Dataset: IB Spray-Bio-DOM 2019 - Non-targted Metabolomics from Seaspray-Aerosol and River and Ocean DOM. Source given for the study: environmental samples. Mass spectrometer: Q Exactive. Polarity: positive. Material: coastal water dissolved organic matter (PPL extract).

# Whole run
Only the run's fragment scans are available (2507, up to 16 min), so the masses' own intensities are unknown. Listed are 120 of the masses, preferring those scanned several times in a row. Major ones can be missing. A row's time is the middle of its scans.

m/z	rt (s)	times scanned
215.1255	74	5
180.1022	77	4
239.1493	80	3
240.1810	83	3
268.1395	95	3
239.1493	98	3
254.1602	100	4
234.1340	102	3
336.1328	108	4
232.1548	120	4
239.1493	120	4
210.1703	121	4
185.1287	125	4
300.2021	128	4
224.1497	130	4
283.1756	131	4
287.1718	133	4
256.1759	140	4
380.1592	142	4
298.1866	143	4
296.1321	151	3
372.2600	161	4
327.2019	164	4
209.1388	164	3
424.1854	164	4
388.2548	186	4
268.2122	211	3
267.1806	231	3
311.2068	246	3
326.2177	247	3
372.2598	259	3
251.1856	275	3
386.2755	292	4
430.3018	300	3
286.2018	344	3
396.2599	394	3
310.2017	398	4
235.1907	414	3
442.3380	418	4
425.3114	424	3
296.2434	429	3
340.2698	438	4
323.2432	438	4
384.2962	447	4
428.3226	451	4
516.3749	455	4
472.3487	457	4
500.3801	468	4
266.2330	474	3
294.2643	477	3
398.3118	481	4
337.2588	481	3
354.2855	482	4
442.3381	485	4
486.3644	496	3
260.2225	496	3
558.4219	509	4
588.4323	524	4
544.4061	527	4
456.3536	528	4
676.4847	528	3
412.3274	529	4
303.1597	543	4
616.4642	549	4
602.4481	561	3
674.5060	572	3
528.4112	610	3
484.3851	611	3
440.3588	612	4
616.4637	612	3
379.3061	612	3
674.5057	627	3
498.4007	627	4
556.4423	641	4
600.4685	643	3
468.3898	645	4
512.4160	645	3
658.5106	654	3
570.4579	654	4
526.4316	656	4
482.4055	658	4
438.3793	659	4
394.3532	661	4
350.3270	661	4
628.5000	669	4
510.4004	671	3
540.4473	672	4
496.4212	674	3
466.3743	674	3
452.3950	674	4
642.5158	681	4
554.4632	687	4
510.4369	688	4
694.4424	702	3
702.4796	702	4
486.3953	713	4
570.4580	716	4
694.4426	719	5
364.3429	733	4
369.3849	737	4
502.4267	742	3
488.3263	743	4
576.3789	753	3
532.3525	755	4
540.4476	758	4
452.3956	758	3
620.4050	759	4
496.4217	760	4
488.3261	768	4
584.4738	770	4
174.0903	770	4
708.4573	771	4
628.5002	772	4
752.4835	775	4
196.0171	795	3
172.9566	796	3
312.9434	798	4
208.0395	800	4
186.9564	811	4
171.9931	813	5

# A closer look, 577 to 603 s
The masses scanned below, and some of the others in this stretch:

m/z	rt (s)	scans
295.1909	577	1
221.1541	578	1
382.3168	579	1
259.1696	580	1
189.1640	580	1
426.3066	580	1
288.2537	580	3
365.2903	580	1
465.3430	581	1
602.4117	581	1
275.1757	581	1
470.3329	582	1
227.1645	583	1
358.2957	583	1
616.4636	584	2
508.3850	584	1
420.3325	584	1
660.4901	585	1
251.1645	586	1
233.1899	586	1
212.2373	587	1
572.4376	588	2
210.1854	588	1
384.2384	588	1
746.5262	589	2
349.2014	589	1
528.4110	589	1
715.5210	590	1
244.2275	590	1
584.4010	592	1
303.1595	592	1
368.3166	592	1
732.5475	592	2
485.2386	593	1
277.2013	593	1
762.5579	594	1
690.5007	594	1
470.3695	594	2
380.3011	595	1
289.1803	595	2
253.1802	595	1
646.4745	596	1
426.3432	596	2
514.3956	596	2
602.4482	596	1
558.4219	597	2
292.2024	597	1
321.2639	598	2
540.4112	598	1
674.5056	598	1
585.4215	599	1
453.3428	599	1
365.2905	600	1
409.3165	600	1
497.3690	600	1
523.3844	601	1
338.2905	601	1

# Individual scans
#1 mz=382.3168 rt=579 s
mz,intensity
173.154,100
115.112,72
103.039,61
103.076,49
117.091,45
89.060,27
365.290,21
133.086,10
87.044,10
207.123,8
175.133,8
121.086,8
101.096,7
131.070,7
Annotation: Ion C19H44NO6+, likely [M+NH4]+ of C19H40O6; structure open. Confidence 0.96. Class: Organooxygen compounds.
Ranked candidates for C19H40O6 [M+NH4]+:
- 5,8,11,14-tetramethyl-4,7,10,13,16-pentaoxaicosan-2-ol, CCCCOCC(C)OCC(C)OCC(C)OCC(C)OCC(C)O, p=7%
- CC(C)COC(C)COC(C)COC(C)COC(C)COC(C)CO, p=3%
- CCCCOCCCOCCCOCCCOCCCOCCCO (in silico), p=3%
- other, p=87%
Fragment ions:
- 365.290 = C19H41O6+ (NH3 lost)
- 207.123 = C9H19O5+
- 175.133 = C9H19O3+
- 173.154 = C10H21O2+
- 131.070 = C6H11O3+
- 121.086 = C5H13O3+
- 117.091 = C6H13O2+
- 115.112 = C7H15O+
- 103.076 = C5H11O2+
- 103.039 = C4H7O3+
- 101.096 = C6H13O+
- 89.060 = C4H9O2+
- 87.044 = C4H7O2+

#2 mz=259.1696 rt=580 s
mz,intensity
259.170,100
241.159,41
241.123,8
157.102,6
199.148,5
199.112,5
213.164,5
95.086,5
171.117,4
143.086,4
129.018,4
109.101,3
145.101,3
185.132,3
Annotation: Ion formula C17H23O2+; adduct and structure open. Confidence 0.99.
Fragment ions:
- 259.170 = C17H23O2+ (precursor)
- 241.159 = C17H21O+ (H2O lost)
- 213.164 = C16H21+ (CH2O2 lost)
- 199.148 = C15H19+ (C2H4O2 lost)
- 199.112 = C14H15O+ (C3H8O lost)
- 185.132 = C14H17+ (C3H6O2 lost)
- 171.117 = C13H15+ (C4H8O2 lost)
- 157.102 = C12H13+
- 145.101 = C11H13+
- 143.086 = C11H11+
- 109.101 = C8H13+
- 95.086 = C7H11+

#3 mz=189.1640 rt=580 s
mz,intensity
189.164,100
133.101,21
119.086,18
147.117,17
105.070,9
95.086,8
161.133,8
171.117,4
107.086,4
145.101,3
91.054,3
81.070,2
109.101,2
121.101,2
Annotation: Ion formula C14H21+; adduct and structure open. Confidence 1.00.
Fragment ions:
- 189.164 = C14H21+ (precursor)
- 161.133 = C12H17+ (C2H4 lost)
- 147.117 = C11H15+ (C3H6 lost)
- 145.101 = C11H13+ (C3H8 lost)
- 121.101 = C9H13+ (C5H8 lost)
- 119.086 = C9H11+ (C5H10 lost)
- 109.101 = C8H13+ (C6H8 lost)
- 107.086 = C8H11+ (C6H10 lost)
- 105.070 = C8H9+ (C6H12 lost)
- 95.086 = C7H11+ (C7H10 lost)
- 91.054 = C7H7+ (C7H14 lost)
- 81.070 = C6H9+

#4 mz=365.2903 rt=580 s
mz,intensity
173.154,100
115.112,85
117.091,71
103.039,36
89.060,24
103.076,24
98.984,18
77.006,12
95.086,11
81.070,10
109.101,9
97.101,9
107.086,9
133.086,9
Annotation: Comes out with scan 1, and the two masses fit one molecule, C19H40O6, as [M+NH4]+ there and [M+H]+ here. The ion is then C19H41O6+.
Fragment ions:
- 173.154 = C10H21O2+
- 117.091 = C6H13O2+
- 115.112 = C7H15O+
- 109.101 = C8H13+
- 107.086 = C8H11+
- 103.076 = C5H11O2+
- 103.039 = C4H7O3+
- 97.101 = C7H13+
- 95.086 = C7H11+
- 89.060 = C4H9O2+
- 81.070 = C6H9+

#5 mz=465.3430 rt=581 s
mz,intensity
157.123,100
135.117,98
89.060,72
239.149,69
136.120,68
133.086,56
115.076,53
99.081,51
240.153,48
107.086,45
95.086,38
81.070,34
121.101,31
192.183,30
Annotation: Tentative composition C24H49O8+. Confidence 0.53.
Fragment ions:
- 239.149 = C10H23O6+
- 157.123 = C9H17O2+
- 135.117 = C10H15+
- 121.101 = C9H13+
- 115.076 = C6H11O2+
- 107.086 = C8H11+
- 99.081 = C6H11O+
- 95.086 = C7H11+
- 89.060 = C4H9O2+
- 81.070 = C6H9+

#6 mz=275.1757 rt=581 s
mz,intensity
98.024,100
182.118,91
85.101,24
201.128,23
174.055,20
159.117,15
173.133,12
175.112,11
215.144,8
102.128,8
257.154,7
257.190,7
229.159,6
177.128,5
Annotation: Ion C16H23N2O2+, likely [M+H]+ of C16H22N2O2; structure open. Confidence 0.92. Class: Benzene and substituted derivatives.
Fragment ions:
- 215.144 = C15H19O+ (CH4N2O lost)
- 201.128 = C14H17O+ (C2H6N2O lost)
- 182.118 = C10H16NO2+ (C6H7N lost)
- 177.128 = C12H17O+ (C4H6N2O lost)
- 175.112 = C12H15O+
- 174.055 = C10H8NO2+
- 173.133 = C13H17+
- 159.117 = C12H15+
- 102.128 = C6H16N+
- 98.024 = C4H4NO2+
- 85.101 = C6H13+

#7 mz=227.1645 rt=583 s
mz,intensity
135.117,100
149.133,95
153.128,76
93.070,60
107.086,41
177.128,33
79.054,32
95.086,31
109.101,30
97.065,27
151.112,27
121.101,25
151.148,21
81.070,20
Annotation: Tentatively Methyl dihydrojasmonate, CCCCCC1C(=O)CCC1CC(=O)OC or a related isomer (C13H22O3, [M+H]+). Confidence 0.50.
Ranked candidates for C13H22O3 [M+H]+:
- Methyl dihydrojasmonate, CCCCCC1C(=O)CCC1CC(=O)OC, p=44%
- other, p=56%
Fragment ions:
- 177.128 = C12H17O+
- 153.128 = C10H17O+ (C3H6O2 lost)
- 151.148 = C11H19+ (C2H4O3 lost)
- 151.112 = C10H15O+ (C3H8O2 lost)
- 149.133 = C11H17+ (C2H6O3 lost)
- 135.117 = C10H15+ (C3H8O3 lost)
- 121.101 = C9H13+
- 109.101 = C8H13+
- 107.086 = C8H11+
- 97.065 = C6H9O+
- 95.086 = C7H11+
- 93.070 = C7H9+
- 81.070 = C6H9+
- 79.054 = C6H7+

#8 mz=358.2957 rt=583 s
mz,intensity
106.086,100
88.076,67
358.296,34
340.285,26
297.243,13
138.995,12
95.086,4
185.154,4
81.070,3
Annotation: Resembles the [M+H]+ spectrum of Lauryl diethanolamide (CCCCCCCCCCCC(=O)N(CCO)CCO, m/z 288.2533); the precursor differs by +C4H6O. (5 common, 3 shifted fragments) So [M+H]+ of C20H39NO4. The formula is firmer than the structure.
Fragment ions:
- 358.296 = C20H40NO4+ (precursor)
- 340.285 = C20H38NO3+ (H2O lost)
- 297.243 = C18H33O3+ (C2H7NO lost)
- 106.086 = C4H12NO2+
- 95.086 = C7H11+
- 88.076 = C4H10NO+
- 81.070 = C6H9+

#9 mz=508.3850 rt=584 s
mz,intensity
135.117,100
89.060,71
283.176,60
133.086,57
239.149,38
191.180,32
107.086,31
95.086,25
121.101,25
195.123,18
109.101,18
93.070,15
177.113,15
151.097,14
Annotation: Ion C26H54NO8+, likely [M+NH4]+ of C26H50O8; structure open. Confidence 0.77.
Fragment ions:
- 283.176 = C12H27O7+
- 239.149 = C10H23O6+
- 195.123 = C8H19O5+
- 191.180 = C14H23+
- 177.113 = C8H17O4+
- 151.097 = C6H15O4+
- 135.117 = C10H15+
- 121.101 = C9H13+
- 109.101 = C8H13+
- 107.086 = C8H11+
- 95.086 = C7H11+
- 93.070 = C7H9+
- 89.060 = C4H9O2+

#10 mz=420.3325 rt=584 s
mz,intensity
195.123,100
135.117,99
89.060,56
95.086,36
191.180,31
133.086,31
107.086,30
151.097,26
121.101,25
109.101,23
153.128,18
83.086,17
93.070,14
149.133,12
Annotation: Ion C22H46NO6+, likely [M+NH4]+ of C22H42O6; structure open. Confidence 0.91.
Fragment ions:
- 195.123 = C8H19O5+
- 191.180 = C14H23+
- 153.128 = C10H17O+
- 151.097 = C6H15O4+
- 149.133 = C11H17+
- 135.117 = C10H15+
- 121.101 = C9H13+
- 109.101 = C8H13+
- 107.086 = C8H11+
- 95.086 = C7H11+
- 93.070 = C7H9+
- 83.086 = C6H11+

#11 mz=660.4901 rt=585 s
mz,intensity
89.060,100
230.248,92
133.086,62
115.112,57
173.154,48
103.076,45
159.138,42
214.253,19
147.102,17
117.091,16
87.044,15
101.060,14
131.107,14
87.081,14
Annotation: Tentative composition C32H70NO12+. Confidence 0.75. Class: Organooxygen compounds.
Fragment ions:
- 230.248 = C14H32NO+
- 214.253 = C14H32N+
- 173.154 = C10H21O2+
- 159.138 = C9H19O2+
- 147.102 = C7H15O3+
- 131.107 = C7H15O2+
- 117.091 = C6H13O2+
- 115.112 = C7H15O+
- 103.076 = C5H11O2+
- 101.060 = C5H9O2+
- 89.060 = C4H9O2+
- 87.081 = C5H11O+
- 87.044 = C4H7O2+

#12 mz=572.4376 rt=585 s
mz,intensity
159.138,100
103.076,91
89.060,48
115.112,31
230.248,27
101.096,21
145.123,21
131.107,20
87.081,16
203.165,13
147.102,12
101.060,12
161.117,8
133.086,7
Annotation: Tentative composition C28H62NO10+. Confidence 0.81. Class: Organooxygen compounds.
Fragment ions:
- 230.248 = C14H32NO+
- 203.165 = C11H23O3+
- 161.117 = C8H17O3+
- 159.138 = C9H19O2+
- 147.102 = C7H15O3+
- 145.123 = C8H17O2+
- 131.107 = C7H15O2+
- 115.112 = C7H15O+
- 103.076 = C5H11O2+
- 101.096 = C6H13O+
- 101.060 = C5H9O2+
- 89.060 = C4H9O2+
- 87.081 = C5H11O+

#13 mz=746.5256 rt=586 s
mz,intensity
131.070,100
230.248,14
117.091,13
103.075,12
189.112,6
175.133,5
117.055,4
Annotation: Ion C36H76NO14+, likely [M+NH4]+ of C36H72O14; structure open. Confidence 0.74.
Ranked candidates for C36H72O14 [M+NH4]+:
- CC(O)COC(C)COC(C)COC(C)COC(C)COC(C)COC(C)COC(C)COC(C)COC(C)COC(C)COC(C)C(=O)O (in silico), p=10%
- CC(O)COC(C)COC(C)COC(C)COC(C)COC(C)COC(C)COC(C)COC(C)COC(C)COC(C)COCCC(=O)O, p=5%
- other, p=85%
Fragment ions:
- 230.248 = C14H32NO+
- 189.112 = C9H17O4+
- 175.133 = C9H19O3+
- 131.070 = C6H11O3+
- 117.091 = C6H13O2+
- 103.075 = C5H11O2+

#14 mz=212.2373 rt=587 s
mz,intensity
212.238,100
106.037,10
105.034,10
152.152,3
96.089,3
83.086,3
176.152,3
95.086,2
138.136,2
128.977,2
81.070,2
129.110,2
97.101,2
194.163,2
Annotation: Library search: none. No formula scored well. Low-mass fragments fit 97.101 C7H13+, 83.086 C6H11+.

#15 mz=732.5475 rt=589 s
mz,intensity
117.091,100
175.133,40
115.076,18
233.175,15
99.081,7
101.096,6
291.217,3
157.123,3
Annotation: [M+NH4]+ of C36H74O13, probably PPG (12), CC(O)COC(C)COC(C)COC(C)COC(C)COC(C)COC(C)COC(C)COC(C)COC(C)COC(C)COC(C)CO. Confidence 0.89. Class: Organooxygen compounds.
Ranked candidates for C36H74O13 [M+NH4]+:
- PPG (12), CC(O)COC(C)COC(C)COC(C)COC(C)COC(C)COC(C)COC(C)COC(C)COC(C)COC(C)COC(C)CO, p=89%
- other, p=11%
Fragment ions:
- 233.175 = C12H25O4+
- 175.133 = C9H19O3+
- 117.091 = C6H13O2+
- 115.076 = C6H11O2+
- 101.096 = C6H13O+
- 99.081 = C6H11O+

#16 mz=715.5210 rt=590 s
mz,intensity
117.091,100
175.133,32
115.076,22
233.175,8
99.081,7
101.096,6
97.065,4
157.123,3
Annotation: Appears at about the same time as scan 15, and together they fit one molecule, C36H74O13, as [M+NH4]+ there and [M+H]+ here. [M+H]+ of C36H74O13; best candidate, uncertain: PPG (12), CC(O)COC(C)COC(C)COC(C)COC(C)COC(C)COC(C)COC(C)COC(C)COC(C)COC(C)COC(C)CO. Confidence 0.69. Class: Organooxygen compounds.
Ranked candidates for C36H74O13 [M+H]+:
- PPG (12), CC(O)COC(C)COC(C)COC(C)COC(C)COC(C)COC(C)COC(C)COC(C)COC(C)COC(C)COC(C)CO, p=69%
- other, p=31%
Fragment ions:
- 233.175 = C12H25O4+
- 175.133 = C9H19O3+
- 117.091 = C6H13O2+
- 115.076 = C6H11O2+
- 101.096 = C6H13O+
- 99.081 = C6H11O+
- 97.065 = C6H9O+

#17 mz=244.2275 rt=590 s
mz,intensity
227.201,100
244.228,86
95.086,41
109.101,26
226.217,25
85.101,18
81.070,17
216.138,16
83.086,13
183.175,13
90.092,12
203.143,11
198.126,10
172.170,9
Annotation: Tentatively N-(3-hydroxypropyl)undecanamide, CCCCCCCCCCC(=O)NCCCO or a related isomer (C14H29NO2, [M+H]+). Confidence 0.52. Class: Organonitrogen compounds.
Fragment ions:
- 244.228 = C14H30NO2+ (precursor)
- 227.201 = C14H27O2+ (NH3 lost)
- 226.217 = C14H28NO+ (H2O lost)
- 183.175 = C12H23O+ (C2H7NO lost)
- 172.170 = C10H22NO+ (C4H8O lost)
- 109.101 = C8H13+
- 95.086 = C7H11+
- 90.092 = C4H12NO+
- 85.101 = C6H13+
- 83.086 = C6H11+
- 81.070 = C6H9+

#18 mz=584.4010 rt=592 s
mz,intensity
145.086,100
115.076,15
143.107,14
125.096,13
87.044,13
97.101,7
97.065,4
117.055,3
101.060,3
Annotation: Tentative composition C28H58NO11+. Confidence 0.51.
Fragment ions:
- 145.086 = C7H13O3+
- 143.107 = C8H15O2+
- 125.096 = C8H13O+
- 115.076 = C6H11O2+
- 97.101 = C7H13+
- 87.044 = C4H7O2+

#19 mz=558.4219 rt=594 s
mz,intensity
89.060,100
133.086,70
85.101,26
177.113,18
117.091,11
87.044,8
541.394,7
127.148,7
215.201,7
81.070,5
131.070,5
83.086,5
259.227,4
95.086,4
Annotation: [M+NH4]+ of C27H56O10; best candidate, uncertain: CCCCCCCCCOCCOCCOCCOCCOCCOCCOCCOCCOCCO. Confidence 0.68. Class: Organooxygen compounds.
Ranked candidates for C27H56O10 [M+NH4]+:
- CCCCCCCCCOCCOCCOCCOCCOCCOCCOCCOCCOCCO, p=68%
- other, p=32%
Fragment ions:
- 541.394 = C27H57O10+ (NH3 lost)
- 259.227 = C15H31O3+
- 215.201 = C13H27O2+
- 177.113 = C8H17O4+
- 131.070 = C6H11O3+
- 127.148 = C9H19+
- 117.091 = C6H13O2+
- 95.086 = C7H11+
- 89.060 = C4H9O2+
- 87.044 = C4H7O2+
- 85.101 = C6H13+
- 83.086 = C6H11+
- 81.070 = C6H9+

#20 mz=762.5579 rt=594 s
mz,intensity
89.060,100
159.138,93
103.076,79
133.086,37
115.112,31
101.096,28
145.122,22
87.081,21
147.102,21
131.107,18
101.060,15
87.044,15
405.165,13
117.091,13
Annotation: Tentative composition C37H80NO14+. A better scan would help confirm this. Confidence 0.76.
Fragment ions:
- 159.138 = C9H19O2+
- 147.102 = C7H15O3+
- 145.122 = C8H17O2+
- 131.107 = C7H15O2+
- 117.091 = C6H13O2+
- 115.112 = C7H15O+
- 103.076 = C5H11O2+
- 101.096 = C6H13O+
- 101.060 = C5H9O2+
- 89.060 = C4H9O2+
- 87.081 = C5H11O+
- 87.044 = C4H7O2+

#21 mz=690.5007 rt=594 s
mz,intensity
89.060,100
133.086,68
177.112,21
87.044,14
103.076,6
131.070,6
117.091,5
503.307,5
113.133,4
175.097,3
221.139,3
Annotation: [M+NH4]+ of C33H68O13; best candidate, uncertain: CCCCCCCCCOCCOCCOCCOCCOCCOCCOCCOCCOCCOCCOCCOCCO. Confidence 0.50. Class: Organooxygen compounds.
Ranked candidates for C33H68O13 [M+NH4]+:
- CCCCCCCCCOCCOCCOCCOCCOCCOCCOCCOCCOCCOCCOCCOCCO, p=50%
- other, p=50%
Fragment ions:
- 503.307 = C22H47O12+
- 177.112 = C8H17O4+
- 131.070 = C6H11O3+
- 117.091 = C6H13O2+
- 103.076 = C5H11O2+
- 89.060 = C4H9O2+
- 87.044 = C4H7O2+

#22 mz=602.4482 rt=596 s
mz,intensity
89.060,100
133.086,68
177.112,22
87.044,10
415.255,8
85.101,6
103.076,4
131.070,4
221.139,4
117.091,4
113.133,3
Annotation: [M+NH4]+ of C29H60O11; best candidate, uncertain: CCCCCCCCCOCCOCCOCCOCCOCCOCCOCCOCCOCCOCCO. Confidence 0.57. Class: Organooxygen compounds.
Ranked candidates for C29H60O11 [M+NH4]+:
- CCCCCCCCCOCCOCCOCCOCCOCCOCCOCCOCCOCCOCCO, p=57%
- other, p=43%
Fragment ions:
- 415.255 = C18H39O10+
- 177.112 = C8H17O4+
- 89.060 = C4H9O2+
- 87.044 = C4H7O2+
- 85.101 = C6H13+

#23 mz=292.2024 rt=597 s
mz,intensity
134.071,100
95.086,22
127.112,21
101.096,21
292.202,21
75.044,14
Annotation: Tentative composition C16H26N3O2+. Confidence 0.85. Class: Benzotriazoles.
Fragment ions:
- 292.202 = C16H26N3O2+ (precursor)
- 134.071 = C7H8N3+
- 127.112 = C8H15O+
- 101.096 = C6H13O+
- 95.086 = C7H11+
- 75.044 = C3H7O2+

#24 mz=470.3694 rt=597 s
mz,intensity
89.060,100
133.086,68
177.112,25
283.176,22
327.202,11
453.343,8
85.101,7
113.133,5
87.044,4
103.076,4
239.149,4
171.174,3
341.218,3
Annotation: [M+NH4]+ of C23H48O8; best candidate, uncertain: CCCCCCCCCOCCOCCOCCOCCOCCOCCOCCO. Confidence 0.62. Class: Organooxygen compounds.
Ranked candidates for C23H48O8 [M+NH4]+:
- CCCCCCCCCOCCOCCOCCOCCOCCOCCOCCO, p=62%
- other, p=38%
Fragment ions:
- 453.343 = C23H49O8+ (NH3 lost)
- 327.202 = C14H31O8+
- 283.176 = C12H27O7+
- 177.112 = C8H17O4+
- 113.133 = C8H17+
- 103.076 = C5H11O2+
- 89.060 = C4H9O2+
- 87.044 = C4H7O2+
- 85.101 = C6H13+

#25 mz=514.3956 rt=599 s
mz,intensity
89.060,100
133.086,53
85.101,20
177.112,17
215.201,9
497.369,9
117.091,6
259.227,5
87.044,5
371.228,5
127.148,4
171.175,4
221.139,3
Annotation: [M+NH4]+ of C25H52O9; best candidate, uncertain: CCCCCCCCCOCCOCCOCCOCCOCCOCCOCCOCCO. Confidence 0.65. Class: Organooxygen compounds.
Ranked candidates for C25H52O9 [M+NH4]+:
- CCCCCCCCCOCCOCCOCCOCCOCCOCCOCCOCCO, p=65%
- other, p=35%
Fragment ions:
- 497.369 = C25H53O9+ (NH3 lost)
- 371.228 = C16H35O9+
- 259.227 = C15H31O3+
- 215.201 = C13H27O2+
- 177.112 = C8H17O4+
- 117.091 = C6H13O2+
- 89.060 = C4H9O2+
- 87.044 = C4H7O2+
- 85.101 = C6H13+

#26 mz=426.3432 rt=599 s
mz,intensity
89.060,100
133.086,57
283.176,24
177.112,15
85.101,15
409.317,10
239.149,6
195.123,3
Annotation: [M+NH4]+ of C21H44O7; best candidate, uncertain: CCCCCCCCCOCCOCCOCCOCCOCCOCCO. Confidence 0.66. Class: Organooxygen compounds.
Ranked candidates for C21H44O7 [M+NH4]+:
- CCCCCCCCCOCCOCCOCCOCCOCCOCCO, p=66%
- other, p=34%
Fragment ions:
- 409.317 = C21H45O7+ (NH3 lost)
- 283.176 = C12H27O7+
- 239.149 = C10H23O6+
- 177.112 = C8H17O4+
- 89.060 = C4H9O2+
- 85.101 = C6H13+

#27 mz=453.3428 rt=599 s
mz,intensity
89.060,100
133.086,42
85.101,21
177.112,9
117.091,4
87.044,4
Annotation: Comes out with scan 24, and together they fit one molecule, C23H48O8, as [M+NH4]+ there and [M+H]+ here. [M+H]+ of C23H48O8; best candidate, uncertain: CCCCCCCCCOCCOCCOCCOCCOCCOCCOCCO. Confidence 0.53. Class: Organooxygen compounds.
Ranked candidates for C23H48O8 [M+H]+:
- CCCCCCCCCOCCOCCOCCOCCOCCOCCOCCO, p=53%
- CC(C)CCCCCCOCCOCCOCCOCCOCCOCCOCCO (in silico), p=3%
- other, p=44%
Fragment ions:
- 177.112 = C8H17O4+
- 117.091 = C6H13O2+
- 89.060 = C4H9O2+
- 85.101 = C6H13+

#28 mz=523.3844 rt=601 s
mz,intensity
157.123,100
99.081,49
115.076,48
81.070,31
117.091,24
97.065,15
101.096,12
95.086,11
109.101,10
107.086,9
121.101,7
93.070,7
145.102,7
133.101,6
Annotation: Tentative composition C27H55O9+. This ion alone may not settle the call. Confidence 0.75.
Fragment ions:
- 157.123 = C9H17O2+
- 145.102 = C11H13+
- 121.101 = C9H13+
- 117.091 = C6H13O2+
- 115.076 = C6H11O2+
- 109.101 = C8H13+
- 107.086 = C8H11+
- 101.096 = C6H13O+
- 99.081 = C6H11O+
- 97.065 = C6H9O+
- 95.086 = C7H11+
- 93.070 = C7H9+
- 81.070 = C6H9+

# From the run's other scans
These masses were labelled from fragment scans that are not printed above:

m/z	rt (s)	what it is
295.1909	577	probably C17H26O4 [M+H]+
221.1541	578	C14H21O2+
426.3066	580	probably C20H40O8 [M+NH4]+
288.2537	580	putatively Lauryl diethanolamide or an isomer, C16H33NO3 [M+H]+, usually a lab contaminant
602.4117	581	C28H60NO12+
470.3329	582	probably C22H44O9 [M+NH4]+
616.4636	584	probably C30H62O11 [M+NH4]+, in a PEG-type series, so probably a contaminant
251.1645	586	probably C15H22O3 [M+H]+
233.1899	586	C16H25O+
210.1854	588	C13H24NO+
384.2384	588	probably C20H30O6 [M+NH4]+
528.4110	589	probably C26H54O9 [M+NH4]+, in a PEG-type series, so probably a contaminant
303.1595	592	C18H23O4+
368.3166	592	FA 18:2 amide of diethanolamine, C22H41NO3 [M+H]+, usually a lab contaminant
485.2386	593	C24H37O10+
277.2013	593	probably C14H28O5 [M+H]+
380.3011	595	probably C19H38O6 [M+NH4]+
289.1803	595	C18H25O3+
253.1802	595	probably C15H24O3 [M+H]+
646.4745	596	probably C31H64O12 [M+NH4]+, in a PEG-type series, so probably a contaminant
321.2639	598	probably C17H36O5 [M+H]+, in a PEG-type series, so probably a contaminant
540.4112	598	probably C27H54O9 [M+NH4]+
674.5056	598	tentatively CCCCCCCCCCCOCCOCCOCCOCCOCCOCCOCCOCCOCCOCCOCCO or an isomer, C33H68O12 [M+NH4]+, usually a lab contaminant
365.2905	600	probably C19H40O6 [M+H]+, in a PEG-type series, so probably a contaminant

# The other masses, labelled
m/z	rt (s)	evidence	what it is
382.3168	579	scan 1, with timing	probably [M+NH4]+ of the molecule that gives 365.2903 (C19H40O6), in a PEG-type series, so probably a contaminant
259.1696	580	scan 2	C17H23O2+
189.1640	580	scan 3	C14H21+
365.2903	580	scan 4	probably C19H40O6 [M+H]+, in a PEG-type series, so probably a contaminant
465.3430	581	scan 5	tentatively C24H49O8+
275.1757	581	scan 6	probably C16H22N2O2 [M+H]+
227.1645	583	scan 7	tentatively Methyl dihydrojasmonate or an isomer, C13H22O3 [M+H]+
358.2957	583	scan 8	probably C20H39NO4 [M+H]+
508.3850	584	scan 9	probably C26H50O8 [M+NH4]+
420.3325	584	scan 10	probably C22H42O6 [M+NH4]+
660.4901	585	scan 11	tentatively C32H70NO12+, in a PEG-type series, so probably a contaminant
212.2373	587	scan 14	unassigned
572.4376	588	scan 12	tentatively C28H62NO10+, in a PEG-type series, so probably a contaminant
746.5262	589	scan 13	probably C36H72O14 [M+NH4]+
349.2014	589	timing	probably [M+H-H2O]+ of the molecule that gives 384.2384 (C20H30O6)
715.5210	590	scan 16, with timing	probably [M+H]+ of the molecule that gives 732.5475 (likely PPG (12)), usually a lab contaminant
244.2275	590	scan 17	tentatively N-(3-hydroxypropyl)undecanamide or an isomer, C14H29NO2 [M+H]+
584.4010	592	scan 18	tentatively C28H58NO11+
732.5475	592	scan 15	likely PPG (12), C36H74O13 [M+NH4]+, usually a lab contaminant
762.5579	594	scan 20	tentatively C37H80NO14+
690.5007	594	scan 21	tentatively CCCCCCCCCOCCOCCOCCOCCOCCOCCOCCOCCOCCOCCOCCOCCO, C33H68O13 [M+NH4]+, usually a lab contaminant
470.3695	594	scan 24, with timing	probably [M+NH4]+ of the molecule that gives 453.3428 (tentatively CCCCCCCCCOCCOCCOCCOCCOCCOCCOCCO), usually a lab contaminant
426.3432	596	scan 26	tentatively CCCCCCCCCOCCOCCOCCOCCOCCOCCO, C21H44O7 [M+NH4]+, usually a lab contaminant
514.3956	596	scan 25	tentatively CCCCCCCCCOCCOCCOCCOCCOCCOCCOCCOCCO, C25H52O9 [M+NH4]+, usually a lab contaminant
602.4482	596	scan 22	tentatively CCCCCCCCCOCCOCCOCCOCCOCCOCCOCCOCCOCCOCCO, C29H60O11 [M+NH4]+, usually a lab contaminant
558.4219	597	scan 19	tentatively CCCCCCCCCOCCOCCOCCOCCOCCOCCOCCOCCOCCO, C27H56O10 [M+NH4]+, usually a lab contaminant
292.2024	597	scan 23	tentatively C16H26N3O2+
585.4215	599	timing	probably [M+H]+ of the molecule that gives 602.4482 (tentatively CCCCCCCCCOCCOCCOCCOCCOCCOCCOCCOCCOCCOCCO), usually a lab contaminant
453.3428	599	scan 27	tentatively CCCCCCCCCOCCOCCOCCOCCOCCOCCOCCO, C23H48O8 [M+H]+, usually a lab contaminant
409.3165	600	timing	probably [M+H]+ of the molecule that gives 426.3432 (tentatively CCCCCCCCCOCCOCCOCCOCCOCCOCCO), usually a lab contaminant
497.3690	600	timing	probably [M+H]+ of the molecule that gives 514.3956 (tentatively CCCCCCCCCOCCOCCOCCOCCOCCOCCOCCOCCO), usually a lab contaminant
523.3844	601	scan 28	tentatively C27H55O9+
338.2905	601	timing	probably [M+NH4]+ of the molecule that gives 321.2639 (C17H36O5), in a PEG-type series, so probably a contaminant

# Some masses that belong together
- At 580 s, 2 masses probably come from one molecule, C19H40O6, in a PEG-type series, so probably a contaminant: 365.2903 [M+H]+ and 382.3168 [M+NH4]+.
- At 588 s, 2 masses probably come from one molecule, C20H30O6: 384.2384 [M+NH4]+ and 349.2014 [M+H-H2O]+.
- At 592 s, 2 masses probably come from one molecule, likely PPG (12) (C36H74O13), usually a lab contaminant: 732.5475 [M+NH4]+ and 715.5210 [M+H]+.
- At 596 s, 2 masses probably come from one molecule, tentatively CCCCCCCCCOCCOCCOCCOCCOCCOCCO (C21H44O7), usually a lab contaminant: 426.3432 [M+NH4]+ and 409.3165 [M+H]+.
- At 596 s, 2 masses probably come from one molecule, tentatively CCCCCCCCCOCCOCCOCCOCCOCCOCCOCCOCCO (C25H52O9), usually a lab contaminant: 514.3956 [M+NH4]+ and 497.3690 [M+H]+.
- At 596 s, 2 masses probably come from one molecule, tentatively CCCCCCCCCOCCOCCOCCOCCOCCOCCOCCOCCOCCOCCO (C29H60O11), usually a lab contaminant: 602.4482 [M+NH4]+ and 585.4215 [M+H]+.
- At 598 s, 2 masses probably come from one molecule, C17H36O5, in a PEG-type series, so probably a contaminant: 321.2639 [M+H]+ and 338.2905 [M+NH4]+.
- At 599 s, 2 masses probably come from one molecule, tentatively CCCCCCCCCOCCOCCOCCOCCOCCOCCOCCO (C23H48O8), usually a lab contaminant: 453.3428 [M+H]+ and 470.3695 [M+NH4]+.